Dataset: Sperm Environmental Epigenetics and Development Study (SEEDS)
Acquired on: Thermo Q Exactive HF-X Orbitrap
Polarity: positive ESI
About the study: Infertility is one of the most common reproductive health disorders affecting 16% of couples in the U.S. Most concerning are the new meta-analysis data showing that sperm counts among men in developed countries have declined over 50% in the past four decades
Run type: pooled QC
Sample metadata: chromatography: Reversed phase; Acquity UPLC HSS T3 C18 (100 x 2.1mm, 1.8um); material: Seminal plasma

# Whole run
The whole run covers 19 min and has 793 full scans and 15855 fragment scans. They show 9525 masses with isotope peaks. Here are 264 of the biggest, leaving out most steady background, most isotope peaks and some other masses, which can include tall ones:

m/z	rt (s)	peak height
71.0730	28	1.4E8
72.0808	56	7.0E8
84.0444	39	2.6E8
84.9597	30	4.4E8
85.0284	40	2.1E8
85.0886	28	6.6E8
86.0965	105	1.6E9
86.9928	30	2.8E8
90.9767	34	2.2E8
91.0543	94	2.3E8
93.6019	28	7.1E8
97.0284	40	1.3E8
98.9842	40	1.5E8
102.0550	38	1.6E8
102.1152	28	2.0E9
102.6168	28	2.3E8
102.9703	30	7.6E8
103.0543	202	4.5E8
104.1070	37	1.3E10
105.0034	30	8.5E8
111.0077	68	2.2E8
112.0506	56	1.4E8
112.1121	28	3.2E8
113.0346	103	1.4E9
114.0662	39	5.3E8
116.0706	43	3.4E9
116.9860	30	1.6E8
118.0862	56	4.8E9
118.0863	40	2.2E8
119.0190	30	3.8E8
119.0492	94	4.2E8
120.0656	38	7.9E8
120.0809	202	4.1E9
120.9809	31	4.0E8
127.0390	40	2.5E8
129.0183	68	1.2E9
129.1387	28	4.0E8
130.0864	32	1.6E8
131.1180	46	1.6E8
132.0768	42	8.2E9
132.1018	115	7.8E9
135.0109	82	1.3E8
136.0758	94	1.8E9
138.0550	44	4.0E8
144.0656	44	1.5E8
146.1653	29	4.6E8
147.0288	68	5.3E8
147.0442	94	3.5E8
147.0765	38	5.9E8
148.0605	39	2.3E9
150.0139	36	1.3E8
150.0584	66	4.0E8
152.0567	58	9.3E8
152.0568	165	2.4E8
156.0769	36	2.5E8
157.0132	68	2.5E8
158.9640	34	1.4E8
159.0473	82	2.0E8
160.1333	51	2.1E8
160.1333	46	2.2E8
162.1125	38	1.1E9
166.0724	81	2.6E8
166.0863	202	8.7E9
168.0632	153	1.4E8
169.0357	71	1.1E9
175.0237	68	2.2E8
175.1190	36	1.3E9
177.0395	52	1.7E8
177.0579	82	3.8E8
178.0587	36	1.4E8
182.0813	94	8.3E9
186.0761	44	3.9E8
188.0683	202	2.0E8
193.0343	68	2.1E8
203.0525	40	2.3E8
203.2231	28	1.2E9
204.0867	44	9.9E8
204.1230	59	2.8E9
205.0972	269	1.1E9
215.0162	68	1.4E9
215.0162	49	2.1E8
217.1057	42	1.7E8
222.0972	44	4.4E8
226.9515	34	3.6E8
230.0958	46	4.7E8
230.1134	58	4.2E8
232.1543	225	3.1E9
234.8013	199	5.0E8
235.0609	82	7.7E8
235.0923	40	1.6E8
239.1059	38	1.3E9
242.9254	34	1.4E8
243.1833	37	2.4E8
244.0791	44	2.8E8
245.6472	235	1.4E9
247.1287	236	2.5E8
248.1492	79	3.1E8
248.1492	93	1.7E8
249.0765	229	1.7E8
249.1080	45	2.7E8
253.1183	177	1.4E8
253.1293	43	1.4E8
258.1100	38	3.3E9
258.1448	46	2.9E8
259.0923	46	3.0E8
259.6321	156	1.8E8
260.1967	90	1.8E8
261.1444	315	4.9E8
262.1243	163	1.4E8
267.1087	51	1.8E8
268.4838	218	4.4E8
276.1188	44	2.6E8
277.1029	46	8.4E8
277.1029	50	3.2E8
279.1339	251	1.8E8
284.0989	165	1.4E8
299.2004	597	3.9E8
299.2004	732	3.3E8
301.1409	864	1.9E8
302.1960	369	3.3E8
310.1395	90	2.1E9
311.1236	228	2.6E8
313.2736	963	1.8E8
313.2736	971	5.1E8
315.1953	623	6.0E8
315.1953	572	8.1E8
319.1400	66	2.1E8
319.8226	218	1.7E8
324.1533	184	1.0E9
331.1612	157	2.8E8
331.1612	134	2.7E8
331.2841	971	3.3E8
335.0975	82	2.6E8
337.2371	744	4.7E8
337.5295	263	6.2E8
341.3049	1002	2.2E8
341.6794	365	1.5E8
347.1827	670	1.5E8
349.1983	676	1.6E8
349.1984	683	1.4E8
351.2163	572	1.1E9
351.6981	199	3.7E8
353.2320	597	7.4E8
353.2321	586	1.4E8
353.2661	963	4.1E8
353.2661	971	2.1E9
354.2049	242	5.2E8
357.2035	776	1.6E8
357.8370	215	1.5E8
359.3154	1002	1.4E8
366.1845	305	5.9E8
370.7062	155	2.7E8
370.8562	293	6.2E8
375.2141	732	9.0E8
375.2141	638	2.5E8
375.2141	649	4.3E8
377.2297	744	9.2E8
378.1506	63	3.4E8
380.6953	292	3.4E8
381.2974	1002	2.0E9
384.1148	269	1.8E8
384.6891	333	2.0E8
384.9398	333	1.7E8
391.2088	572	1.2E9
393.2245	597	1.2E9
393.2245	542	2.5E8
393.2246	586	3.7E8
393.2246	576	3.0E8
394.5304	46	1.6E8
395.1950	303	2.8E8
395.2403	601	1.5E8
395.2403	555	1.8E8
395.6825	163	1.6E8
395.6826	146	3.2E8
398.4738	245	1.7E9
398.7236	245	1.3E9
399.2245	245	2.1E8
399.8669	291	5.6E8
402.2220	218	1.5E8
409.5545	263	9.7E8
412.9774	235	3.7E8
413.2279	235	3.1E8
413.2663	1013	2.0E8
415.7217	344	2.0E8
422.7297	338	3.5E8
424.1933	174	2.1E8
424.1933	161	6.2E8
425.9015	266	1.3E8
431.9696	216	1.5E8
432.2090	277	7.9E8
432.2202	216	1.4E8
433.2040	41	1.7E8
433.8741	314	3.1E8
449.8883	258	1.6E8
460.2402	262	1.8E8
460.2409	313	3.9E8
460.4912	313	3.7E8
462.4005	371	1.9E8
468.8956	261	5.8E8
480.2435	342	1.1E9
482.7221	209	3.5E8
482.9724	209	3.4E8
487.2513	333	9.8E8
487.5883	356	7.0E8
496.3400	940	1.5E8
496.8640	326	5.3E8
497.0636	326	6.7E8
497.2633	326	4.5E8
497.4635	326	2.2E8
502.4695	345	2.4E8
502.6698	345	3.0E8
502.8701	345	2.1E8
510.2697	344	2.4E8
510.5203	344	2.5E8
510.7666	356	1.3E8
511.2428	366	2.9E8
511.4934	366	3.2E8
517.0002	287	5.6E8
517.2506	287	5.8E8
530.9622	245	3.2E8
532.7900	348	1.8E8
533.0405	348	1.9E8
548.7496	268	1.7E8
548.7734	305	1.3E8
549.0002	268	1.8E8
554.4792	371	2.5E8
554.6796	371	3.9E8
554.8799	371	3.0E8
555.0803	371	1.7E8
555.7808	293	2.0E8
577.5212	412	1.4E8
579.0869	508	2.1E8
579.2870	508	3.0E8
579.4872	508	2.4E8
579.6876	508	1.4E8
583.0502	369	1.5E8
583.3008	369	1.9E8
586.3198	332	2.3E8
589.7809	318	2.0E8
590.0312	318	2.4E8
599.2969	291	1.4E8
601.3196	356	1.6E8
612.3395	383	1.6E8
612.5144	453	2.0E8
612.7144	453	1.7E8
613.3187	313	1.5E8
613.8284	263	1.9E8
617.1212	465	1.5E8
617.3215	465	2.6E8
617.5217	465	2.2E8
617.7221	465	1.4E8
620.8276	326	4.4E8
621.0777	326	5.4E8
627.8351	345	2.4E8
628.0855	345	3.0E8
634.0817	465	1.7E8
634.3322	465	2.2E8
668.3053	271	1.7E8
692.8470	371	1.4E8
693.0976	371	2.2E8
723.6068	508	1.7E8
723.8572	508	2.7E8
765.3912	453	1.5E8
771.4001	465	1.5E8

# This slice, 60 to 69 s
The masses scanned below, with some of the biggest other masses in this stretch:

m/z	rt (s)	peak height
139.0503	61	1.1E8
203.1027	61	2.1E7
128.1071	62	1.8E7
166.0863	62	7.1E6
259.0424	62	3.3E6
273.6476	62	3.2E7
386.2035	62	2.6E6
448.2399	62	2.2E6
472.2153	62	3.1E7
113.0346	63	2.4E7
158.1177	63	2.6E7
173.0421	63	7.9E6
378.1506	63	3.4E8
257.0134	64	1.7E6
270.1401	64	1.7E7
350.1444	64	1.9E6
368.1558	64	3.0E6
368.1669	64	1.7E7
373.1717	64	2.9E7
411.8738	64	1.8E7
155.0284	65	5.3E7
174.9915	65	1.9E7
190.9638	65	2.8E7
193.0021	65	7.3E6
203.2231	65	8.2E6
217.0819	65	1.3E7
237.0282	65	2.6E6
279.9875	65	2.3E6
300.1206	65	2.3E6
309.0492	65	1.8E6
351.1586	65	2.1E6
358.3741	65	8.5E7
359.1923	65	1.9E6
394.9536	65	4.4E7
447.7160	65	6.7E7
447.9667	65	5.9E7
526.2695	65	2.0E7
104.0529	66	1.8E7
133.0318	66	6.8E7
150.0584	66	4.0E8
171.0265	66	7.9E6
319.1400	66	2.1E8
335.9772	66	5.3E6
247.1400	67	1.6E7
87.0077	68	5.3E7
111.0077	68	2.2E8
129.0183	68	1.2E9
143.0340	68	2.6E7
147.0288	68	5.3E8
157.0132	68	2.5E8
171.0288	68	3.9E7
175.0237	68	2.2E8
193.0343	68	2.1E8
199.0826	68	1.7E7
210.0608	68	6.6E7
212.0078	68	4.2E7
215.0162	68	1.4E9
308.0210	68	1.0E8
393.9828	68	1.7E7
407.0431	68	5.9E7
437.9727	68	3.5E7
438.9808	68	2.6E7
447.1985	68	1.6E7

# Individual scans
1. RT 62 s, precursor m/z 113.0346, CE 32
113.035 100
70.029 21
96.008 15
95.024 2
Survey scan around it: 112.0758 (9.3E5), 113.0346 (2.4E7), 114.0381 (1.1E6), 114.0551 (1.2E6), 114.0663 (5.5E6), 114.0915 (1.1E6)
[M+H]+ of C4H4N2O2; probably Uracil, O=c1cc[nH]c(=O)[nH]1 or a near isomer. Estimated probability 0.80. Likely class: Diazines.
Chance of each structure for C4H4N2O2 [M+H]+: Uracil, O=c1cc[nH]c(=O)[nH]1, p=0.40; not listed, p=0.60
Peak assignments: m/z 70.029 C3H4NO+; m/z 95.024 C4H3N2O+; m/z 96.008 C4H2NO2+; m/z 113.035 precursor

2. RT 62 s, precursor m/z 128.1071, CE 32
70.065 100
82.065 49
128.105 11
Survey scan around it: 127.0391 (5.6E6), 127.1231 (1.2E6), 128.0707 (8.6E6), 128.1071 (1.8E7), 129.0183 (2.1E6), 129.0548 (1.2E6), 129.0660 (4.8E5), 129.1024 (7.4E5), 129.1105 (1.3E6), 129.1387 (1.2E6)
Ion C7H14NO+, likely [M+H]+ of C7H13NO; structure open. Estimated probability 0.75.
Chance of each structure for C7H13NO [M+H]+: 1-[(2R)-Pyrrolidin-2-yl]propan-2-one, CC(=O)CC1CCCN1, p=0.29; not listed, p=0.71
Peak assignments: m/z 70.065 C4H8N+; m/z 82.065 C5H8N+

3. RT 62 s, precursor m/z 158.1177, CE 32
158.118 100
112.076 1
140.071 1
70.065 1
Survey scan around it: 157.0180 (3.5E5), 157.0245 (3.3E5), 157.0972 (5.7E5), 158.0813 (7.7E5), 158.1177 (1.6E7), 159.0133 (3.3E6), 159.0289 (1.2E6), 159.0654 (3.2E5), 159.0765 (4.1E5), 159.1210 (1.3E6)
Ion C8H16NO2+, likely [M+H]+ of C8H15NO2; structure open. Estimated probability 0.82.
Peak assignments: m/z 70.065 C4H8N+; m/z 112.076 C6H10NO+; m/z 158.118 precursor

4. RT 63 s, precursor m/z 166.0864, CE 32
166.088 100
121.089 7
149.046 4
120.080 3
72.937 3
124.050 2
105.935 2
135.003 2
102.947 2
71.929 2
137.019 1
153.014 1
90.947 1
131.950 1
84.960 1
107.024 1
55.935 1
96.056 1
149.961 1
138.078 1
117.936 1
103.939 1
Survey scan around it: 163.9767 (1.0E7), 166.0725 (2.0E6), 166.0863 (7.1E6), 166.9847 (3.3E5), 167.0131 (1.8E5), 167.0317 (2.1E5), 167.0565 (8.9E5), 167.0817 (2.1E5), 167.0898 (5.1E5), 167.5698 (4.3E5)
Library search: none. No confident formula. Mass differences fit CH2O2 to 120.080. By mass alone: 120.080 C8H10N+, 96.056 C4H6N3+. Commonly read as 120.080 (phenylalanine immonium), though other structures fit.

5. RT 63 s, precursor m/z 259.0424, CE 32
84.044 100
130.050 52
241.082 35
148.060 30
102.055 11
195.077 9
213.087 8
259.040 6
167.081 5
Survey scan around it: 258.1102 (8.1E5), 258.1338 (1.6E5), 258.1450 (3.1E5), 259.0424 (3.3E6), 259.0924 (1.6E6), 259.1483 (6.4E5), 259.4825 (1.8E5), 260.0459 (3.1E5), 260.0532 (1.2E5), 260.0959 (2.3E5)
Best ion formula, uncertain: C8H12NaO8+. This spectrum alone may not be enough to confirm it. Some main peaks are unassigned, so the spectrum may be mixed.

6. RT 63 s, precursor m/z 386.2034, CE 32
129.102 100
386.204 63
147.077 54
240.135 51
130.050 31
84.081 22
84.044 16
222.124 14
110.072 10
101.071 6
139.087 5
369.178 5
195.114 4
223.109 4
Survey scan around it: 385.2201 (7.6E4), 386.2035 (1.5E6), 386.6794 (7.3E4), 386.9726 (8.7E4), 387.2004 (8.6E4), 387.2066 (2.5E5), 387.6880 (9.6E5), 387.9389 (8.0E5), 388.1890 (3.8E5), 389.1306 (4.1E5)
Ion C16H28N5O6+, likely [M+H]+ of C16H27N5O6; structure open. Estimated probability 0.81. Likely class: Polypeptides.
Chance of each structure: NCCCCC(NC(=O)C1CCC(=O)N1)C(=O)NC(CCC(N)=O)C(=O)O as [M+H]+ (in silico), p=0.19; Glu-Lys-Gln, NCCCCC(NC(=O)C(N)CCC(=O)O)C(=O)NC(CCC(N)=O)C(=O)O as [M+H-H2O]+, p=0.04; not listed, p=0.77
Peak assignments: m/z 84.044 C4H6NO+; m/z 84.081 C5H10N+; m/z 101.071 C4H9N2O+; m/z 110.072 C5H8N3+; m/z 129.102 C6H13N2O+; m/z 130.050 C5H8NO3+; m/z 139.087 C7H11N2O+; m/z 147.077 C5H11N2O3+; m/z 222.124 C11H16N3O2+; m/z 240.135 C11H18N3O3+; m/z 369.178 C16H25N4O6+; m/z 386.204 precursor

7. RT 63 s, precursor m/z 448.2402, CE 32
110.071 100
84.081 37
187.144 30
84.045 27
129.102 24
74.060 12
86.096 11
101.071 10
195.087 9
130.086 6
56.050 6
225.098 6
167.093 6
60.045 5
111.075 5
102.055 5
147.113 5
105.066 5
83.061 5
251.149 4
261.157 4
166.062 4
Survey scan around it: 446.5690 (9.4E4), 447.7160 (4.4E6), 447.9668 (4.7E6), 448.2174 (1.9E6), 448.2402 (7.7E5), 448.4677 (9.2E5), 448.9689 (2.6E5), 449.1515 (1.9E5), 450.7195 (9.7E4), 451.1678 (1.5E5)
Ion C18H34N5O8+, likely [M+H]+ of C18H33N5O8; structure open. Estimated probability 0.93. Likely class: Polypeptides. This scan alone may not settle the call. The spectrum may be mixed.
Chance of each structure for C18H33N5O8 [M+H]+: CC(C)C(NC(=O)C(N)CC(=O)O)C(=O)NC(CO)C(=O)NC(CCCCN)C(=O)O (in silico), p=0.14; not listed, p=0.86
Peak assignments: m/z 56.050 C3H6N+; m/z 60.045 C2H6NO+; m/z 74.060 C3H8NO+; m/z 83.061 C4H7N2+; m/z 84.045 C4H6NO+; m/z 84.081 C5H10N+; m/z 86.096 C5H12N+; m/z 101.071 C4H9N2O+; m/z 102.055 C4H8NO2+; m/z 105.066 C3H9N2O2+; m/z 110.071 C5H8N3+; m/z 129.102 C6H13N2O+; m/z 130.086 C6H12NO2+; m/z 147.113 C6H15N2O2+; m/z 166.062 C7H8N3O2+; m/z 167.093 C7H11N4O+; m/z 187.144 C9H19N2O2+; m/z 225.098 C9H13N4O3+; m/z 251.149 C11H23O6+

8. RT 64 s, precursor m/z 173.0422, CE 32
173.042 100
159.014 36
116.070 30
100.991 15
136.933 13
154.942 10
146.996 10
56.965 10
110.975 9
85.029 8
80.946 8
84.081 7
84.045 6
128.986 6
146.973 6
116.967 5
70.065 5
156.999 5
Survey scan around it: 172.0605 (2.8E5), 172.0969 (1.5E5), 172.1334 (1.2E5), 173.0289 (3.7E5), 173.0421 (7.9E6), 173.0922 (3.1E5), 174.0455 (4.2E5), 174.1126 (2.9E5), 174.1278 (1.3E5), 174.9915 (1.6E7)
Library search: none. No confident formula.

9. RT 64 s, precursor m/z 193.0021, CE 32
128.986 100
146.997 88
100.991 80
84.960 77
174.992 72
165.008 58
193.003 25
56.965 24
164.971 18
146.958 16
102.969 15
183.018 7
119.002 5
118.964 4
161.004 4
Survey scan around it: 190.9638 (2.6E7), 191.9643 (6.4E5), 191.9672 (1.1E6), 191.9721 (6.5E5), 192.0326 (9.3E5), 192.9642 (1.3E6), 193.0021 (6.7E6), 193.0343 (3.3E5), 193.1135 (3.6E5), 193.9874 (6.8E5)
Likely calcium adduct ion: CaC4H9O6+. Estimated probability 0.97.

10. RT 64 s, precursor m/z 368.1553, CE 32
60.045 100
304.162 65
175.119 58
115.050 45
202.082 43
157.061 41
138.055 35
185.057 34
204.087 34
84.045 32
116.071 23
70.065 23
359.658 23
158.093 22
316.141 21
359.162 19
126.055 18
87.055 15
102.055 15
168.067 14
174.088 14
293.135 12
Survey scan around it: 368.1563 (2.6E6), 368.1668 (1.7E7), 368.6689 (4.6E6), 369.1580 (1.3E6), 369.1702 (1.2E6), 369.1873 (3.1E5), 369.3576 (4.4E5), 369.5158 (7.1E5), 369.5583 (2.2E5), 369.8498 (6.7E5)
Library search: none. No confident formula. By mass alone: 174.088 C6H12N3O3+, 157.061 C6H9N2O3+, 138.055 C7H8NO2+, 126.055 C6H8NO2+, 116.071 C5H10NO2+, 115.050 C4H7N2O2+, 102.055 C4H8NO2+, 87.055 C3H7N2O+, 84.045 C4H6NO+, 70.065 C4H8N+, 60.045 C2H6NO+. Commonly read as 84.045 (glutamate or glutamine fragment), 70.065 (proline immonium), though other structures fit. The spectrum may be mixed.

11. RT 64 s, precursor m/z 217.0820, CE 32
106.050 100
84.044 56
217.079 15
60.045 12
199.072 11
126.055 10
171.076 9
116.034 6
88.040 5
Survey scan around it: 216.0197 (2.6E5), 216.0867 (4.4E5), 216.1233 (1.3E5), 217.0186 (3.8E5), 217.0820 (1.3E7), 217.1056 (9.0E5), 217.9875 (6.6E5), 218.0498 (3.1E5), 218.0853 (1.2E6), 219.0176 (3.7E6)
Tentatively O=C1CCC(C(=O)NC(CO)C(=O)O)N1 or a related isomer (C8H12N2O5, [M+H]+). Estimated probability 0.54. Likely class: Carboxylic acids and derivatives.
Peak assignments: m/z 60.045 C2H6NO+; m/z 84.044 C4H6NO+; m/z 88.040 C3H6NO2+; m/z 106.050 C3H8NO3+; m/z 116.034 C4H6NO3+; m/z 126.055 C6H8NO2+; m/z 171.076 C7H11N2O3+; m/z 199.072 C8H11N2O4+

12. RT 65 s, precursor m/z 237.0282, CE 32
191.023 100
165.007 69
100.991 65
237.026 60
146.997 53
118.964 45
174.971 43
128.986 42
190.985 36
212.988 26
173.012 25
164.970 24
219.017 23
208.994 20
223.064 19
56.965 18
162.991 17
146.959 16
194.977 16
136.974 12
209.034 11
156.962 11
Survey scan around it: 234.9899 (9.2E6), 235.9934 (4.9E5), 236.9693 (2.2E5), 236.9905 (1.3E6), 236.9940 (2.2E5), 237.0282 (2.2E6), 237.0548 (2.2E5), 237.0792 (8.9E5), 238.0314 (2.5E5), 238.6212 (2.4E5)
Likely calcium adduct ion: CaC7H12NO4Na+. Estimated probability 0.58. The spectrum may be mixed.

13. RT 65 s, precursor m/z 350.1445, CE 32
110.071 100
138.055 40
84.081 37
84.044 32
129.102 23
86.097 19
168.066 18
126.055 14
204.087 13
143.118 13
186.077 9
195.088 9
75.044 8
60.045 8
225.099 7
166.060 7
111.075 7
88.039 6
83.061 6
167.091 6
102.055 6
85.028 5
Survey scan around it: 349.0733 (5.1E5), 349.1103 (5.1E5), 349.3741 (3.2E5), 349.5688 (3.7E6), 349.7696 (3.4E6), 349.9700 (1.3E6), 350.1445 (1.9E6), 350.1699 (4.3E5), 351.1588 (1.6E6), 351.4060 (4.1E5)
Composition C14H24NO9+; not identified further. Another ion of the same compound would help confirm this. Estimated probability 0.97. The spectrum may be mixed.
Peak assignments: m/z 60.045 C2H6NO+; m/z 75.044 C3H7O2+; m/z 84.044 C4H6NO+; m/z 84.081 C5H10N+; m/z 85.028 C4H5O2+; m/z 86.097 C5H12N+; m/z 88.039 C3H6NO2+; m/z 102.055 C4H8NO2+; m/z 126.055 C6H8NO2+; m/z 138.055 C7H8NO2+; m/z 167.091 C6H15O5+; m/z 168.066 C8H10NO3+; m/z 186.077 C8H12NO4+; m/z 204.087 C8H14NO5+

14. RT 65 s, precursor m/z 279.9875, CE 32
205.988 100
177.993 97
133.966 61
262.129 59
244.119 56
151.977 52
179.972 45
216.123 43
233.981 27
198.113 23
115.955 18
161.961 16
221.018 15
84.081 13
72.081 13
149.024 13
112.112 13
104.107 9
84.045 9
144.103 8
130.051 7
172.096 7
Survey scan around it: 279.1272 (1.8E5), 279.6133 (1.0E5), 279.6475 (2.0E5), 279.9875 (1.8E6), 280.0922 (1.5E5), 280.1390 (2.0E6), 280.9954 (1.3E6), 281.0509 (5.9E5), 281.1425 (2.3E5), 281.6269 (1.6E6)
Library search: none. Ranked ion formulas (unconfirmed): C6H8N3O6P2+, score 0.38. Mass differences fit C2H2O3 to 205.988. By mass alone: 84.045 C4H6NO+, 72.081 C4H10N+. The spectrum may be mixed.

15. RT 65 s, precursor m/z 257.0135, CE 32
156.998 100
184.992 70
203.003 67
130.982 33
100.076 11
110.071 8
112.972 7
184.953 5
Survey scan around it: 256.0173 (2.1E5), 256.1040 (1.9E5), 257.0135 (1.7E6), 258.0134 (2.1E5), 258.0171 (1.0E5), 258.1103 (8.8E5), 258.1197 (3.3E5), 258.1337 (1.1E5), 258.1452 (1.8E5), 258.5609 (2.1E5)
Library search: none. No confident formula.

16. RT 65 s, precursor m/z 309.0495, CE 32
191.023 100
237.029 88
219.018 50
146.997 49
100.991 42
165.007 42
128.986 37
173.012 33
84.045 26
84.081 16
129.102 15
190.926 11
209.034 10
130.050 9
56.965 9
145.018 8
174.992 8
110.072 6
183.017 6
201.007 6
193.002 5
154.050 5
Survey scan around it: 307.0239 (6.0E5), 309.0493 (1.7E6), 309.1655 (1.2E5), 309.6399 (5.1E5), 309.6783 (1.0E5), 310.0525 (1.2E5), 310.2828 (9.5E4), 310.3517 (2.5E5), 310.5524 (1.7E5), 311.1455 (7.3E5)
Reads as metal adduct ion. Estimated probability 0.52.

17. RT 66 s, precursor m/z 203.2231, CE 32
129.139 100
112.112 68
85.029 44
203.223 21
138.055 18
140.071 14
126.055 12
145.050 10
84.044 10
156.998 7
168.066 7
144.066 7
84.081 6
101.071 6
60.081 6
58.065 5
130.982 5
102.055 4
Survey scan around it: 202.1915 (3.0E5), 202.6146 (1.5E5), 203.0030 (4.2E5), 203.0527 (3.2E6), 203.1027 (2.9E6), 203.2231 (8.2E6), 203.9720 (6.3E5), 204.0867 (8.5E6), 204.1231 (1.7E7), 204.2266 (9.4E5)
Composition C10H27N4+; not identified further. This scan alone may not settle the call. Some main peaks are unassigned, so the spectrum may be mixed.

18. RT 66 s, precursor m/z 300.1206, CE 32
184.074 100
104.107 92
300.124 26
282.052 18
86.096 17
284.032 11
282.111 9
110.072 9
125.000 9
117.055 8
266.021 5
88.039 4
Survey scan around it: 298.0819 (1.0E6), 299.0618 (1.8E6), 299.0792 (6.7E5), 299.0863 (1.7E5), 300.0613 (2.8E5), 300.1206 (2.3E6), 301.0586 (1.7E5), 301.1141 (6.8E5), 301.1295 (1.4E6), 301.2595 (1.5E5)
Probably LPC 2:0, C10H22NO7P, as [M+H]+. Estimated probability 0.79.
Peak assignments: m/z 86.096 C5H12N+; m/z 88.039 C3H6NO2+; m/z 104.107 C5H14NO+; m/z 117.055 C5H9O3+; m/z 125.000 C2H6O4P+; m/z 184.074 C5H15NO4P+; m/z 300.124 precursor

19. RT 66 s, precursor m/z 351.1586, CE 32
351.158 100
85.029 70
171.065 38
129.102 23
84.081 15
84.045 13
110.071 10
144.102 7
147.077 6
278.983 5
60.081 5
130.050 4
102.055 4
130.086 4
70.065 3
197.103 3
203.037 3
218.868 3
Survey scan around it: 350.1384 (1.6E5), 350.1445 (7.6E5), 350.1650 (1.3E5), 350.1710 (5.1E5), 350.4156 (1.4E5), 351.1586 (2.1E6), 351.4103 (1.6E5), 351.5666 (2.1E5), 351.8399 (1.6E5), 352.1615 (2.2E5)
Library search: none. Ranked ion formulas (unconfirmed): C14H27N2O6S+, score 0.22. By mass alone: 144.102 C7H14NO2+, 130.086 C6H12NO2+, 130.050 C5H8NO3+, 129.102 C6H13N2O+, 110.071 C5H8N3+, 102.055 C4H8NO2+, 85.029 C4H5O2+, 84.081 C5H10N+, 84.045 C4H6NO+, 60.081 C3H10N+. Commonly read as 85.029 (the acylcarnitine marker), 84.081 (lysine or pipecolate immonium), 84.045 (glutamate or glutamine fragment), though other structures fit.

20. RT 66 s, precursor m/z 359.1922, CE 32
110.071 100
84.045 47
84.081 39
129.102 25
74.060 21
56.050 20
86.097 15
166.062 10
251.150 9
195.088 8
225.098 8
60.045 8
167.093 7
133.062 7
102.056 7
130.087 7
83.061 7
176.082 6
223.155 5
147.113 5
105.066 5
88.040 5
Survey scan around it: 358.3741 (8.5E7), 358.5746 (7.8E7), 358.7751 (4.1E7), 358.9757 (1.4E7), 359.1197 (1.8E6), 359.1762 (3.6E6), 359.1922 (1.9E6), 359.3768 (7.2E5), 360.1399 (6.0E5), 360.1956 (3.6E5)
Composition C15H27N4O6+; not identified further. This scan alone may not settle the call. Estimated probability 0.95. The spectrum may be mixed.
Chance of each structure: Glu-Thr-Lys, CC(O)C(NC(=O)C(N)CCC(=O)O)C(=O)NC(CCCCN)C(=O)O as [M+H-H2O]+, p=0.25; CC(O)C(NC(=O)C1CCC(=O)N1)C(=O)NC(CCCCN)C(=O)O as [M+H]+, p=0.14; not listed, p=0.61
Peak assignments: m/z 56.050 C3H6N+; m/z 60.045 C2H6NO+; m/z 74.060 C3H8NO+; m/z 83.061 C4H7N2+; m/z 84.045 C4H6NO+; m/z 84.081 C5H10N+; m/z 86.097 C5H12N+; m/z 88.040 C3H6NO2+; m/z 105.066 C3H9N2O2+; m/z 110.071 C5H8N3+; m/z 129.102 C6H13N2O+; m/z 130.087 C6H12NO2+; m/z 133.062 C4H9N2O3+; m/z 147.113 C6H15N2O2+; m/z 167.093 C7H11N4O+; m/z 176.082 C9H10N3O+; m/z 195.088 C8H11N4O2+; m/z 223.155 C11H19N4O+; m/z 225.098 C9H13N4O3+; m/z 251.150 C12H19N4O2+

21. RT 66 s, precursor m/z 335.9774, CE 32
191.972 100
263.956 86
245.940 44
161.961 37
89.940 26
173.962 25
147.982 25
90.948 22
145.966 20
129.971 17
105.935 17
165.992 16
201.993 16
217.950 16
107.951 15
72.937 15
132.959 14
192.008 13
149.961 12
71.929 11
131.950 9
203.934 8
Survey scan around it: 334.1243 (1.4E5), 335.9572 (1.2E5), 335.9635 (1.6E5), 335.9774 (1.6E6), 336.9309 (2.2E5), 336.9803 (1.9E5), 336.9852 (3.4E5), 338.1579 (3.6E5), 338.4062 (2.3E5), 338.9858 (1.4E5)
Reads as inorganic or metal-containing ion. Estimated probability 0.80.

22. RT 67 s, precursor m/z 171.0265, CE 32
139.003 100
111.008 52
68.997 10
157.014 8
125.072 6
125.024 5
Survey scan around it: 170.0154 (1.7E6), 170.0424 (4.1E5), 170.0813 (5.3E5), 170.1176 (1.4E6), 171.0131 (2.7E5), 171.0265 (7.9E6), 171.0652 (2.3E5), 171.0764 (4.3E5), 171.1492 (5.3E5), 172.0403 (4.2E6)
Best ion formula, uncertain: C5H8NaO5+. Another ion of the same compound would help confirm this. Some main peaks are unassigned, so the spectrum may be mixed.

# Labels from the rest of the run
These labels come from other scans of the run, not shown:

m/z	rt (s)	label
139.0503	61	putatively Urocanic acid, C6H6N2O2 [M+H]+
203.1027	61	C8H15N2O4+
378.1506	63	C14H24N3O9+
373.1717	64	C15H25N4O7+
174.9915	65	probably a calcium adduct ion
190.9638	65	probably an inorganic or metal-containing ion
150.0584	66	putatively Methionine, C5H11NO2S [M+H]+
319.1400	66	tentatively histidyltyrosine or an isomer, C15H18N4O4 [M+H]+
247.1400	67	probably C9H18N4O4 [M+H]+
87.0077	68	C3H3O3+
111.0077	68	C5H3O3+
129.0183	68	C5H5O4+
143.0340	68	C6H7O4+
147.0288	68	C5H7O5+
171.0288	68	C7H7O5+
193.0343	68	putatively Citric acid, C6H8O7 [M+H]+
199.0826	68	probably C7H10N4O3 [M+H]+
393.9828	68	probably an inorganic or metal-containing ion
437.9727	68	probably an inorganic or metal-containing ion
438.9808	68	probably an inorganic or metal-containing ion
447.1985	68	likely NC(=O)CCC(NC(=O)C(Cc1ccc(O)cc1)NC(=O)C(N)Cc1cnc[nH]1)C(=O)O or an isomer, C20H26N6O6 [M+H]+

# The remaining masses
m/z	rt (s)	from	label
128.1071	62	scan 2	probably C7H13NO [M+H]+
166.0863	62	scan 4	unknown
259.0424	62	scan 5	tentatively C8H12NaO8+ (the spectrum may be mixed)
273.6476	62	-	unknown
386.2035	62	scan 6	probably C16H27N5O6 [M+H]+
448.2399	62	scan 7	probably C18H33N5O8 [M+H]+ (the spectrum may be mixed)
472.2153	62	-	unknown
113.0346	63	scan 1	likely Uracil or an isomer, C4H4N2O2 [M+H]+
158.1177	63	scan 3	probably C8H15NO2 [M+H]+
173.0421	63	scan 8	unknown
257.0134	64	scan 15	unknown
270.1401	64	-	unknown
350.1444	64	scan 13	probably C14H24NO9+ (the spectrum may be mixed)
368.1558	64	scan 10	unknown
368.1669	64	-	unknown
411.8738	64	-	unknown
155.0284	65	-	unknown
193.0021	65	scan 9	probably a calcium adduct ion
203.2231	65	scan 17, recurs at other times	probably C10H27N4+ (the spectrum may be mixed) (perhaps background, or a peak's tail)
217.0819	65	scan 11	tentatively O=C1CCC(C(=O)NC(CO)C(=O)O)N1 or an isomer, C8H12N2O5 [M+H]+
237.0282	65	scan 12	probably a calcium adduct ion
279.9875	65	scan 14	unknown
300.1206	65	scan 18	likely LPC 2:0, C10H22NO7P [M+H]+, often an added standard
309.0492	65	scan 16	probably a metal adduct ion
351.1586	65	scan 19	unknown
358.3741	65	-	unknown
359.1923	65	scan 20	probably C15H27N4O6+ (the spectrum may be mixed)
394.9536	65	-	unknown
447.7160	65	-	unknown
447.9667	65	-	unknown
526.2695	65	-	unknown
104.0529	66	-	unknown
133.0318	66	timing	probably [M+H-NH3]+ of the molecule that gives 150.0584 (putatively Methionine)
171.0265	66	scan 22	tentatively C5H8NaO5+ (the spectrum may be mixed)
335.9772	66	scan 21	probably an inorganic or metal-containing ion
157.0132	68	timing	probably [M+H-2H2O]+ of the molecule that gives 193.0343 (putatively Citric acid)
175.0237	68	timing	probably [M+H-H2O]+ of the molecule that gives 193.0343 (putatively Citric acid)
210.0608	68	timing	probably [M+NH4]+ of the molecule that gives 193.0343 (putatively Citric acid)
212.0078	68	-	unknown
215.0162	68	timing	probably [M+Na]+ of the molecule that gives 193.0343 (putatively Citric acid)
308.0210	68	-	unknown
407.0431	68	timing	probably [2M+Na]+ of the molecule that gives 193.0343 (putatively Citric acid)

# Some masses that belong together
- At 66 s, 2 masses probably come from one molecule, putatively Methionine (C5H11NO2S): 150.0584 [M+H]+ and 133.0318 [M+H-NH3]+.
- At 68 s, 6 masses probably come from one molecule, putatively Citric acid (C6H8O7): 193.0343 [M+H]+, 215.0162 [M+Na]+, 210.0608 [M+NH4]+, 175.0237 [M+H-H2O]+, 157.0132 [M+H-2H2O]+ and 407.0431 [2M+Na]+.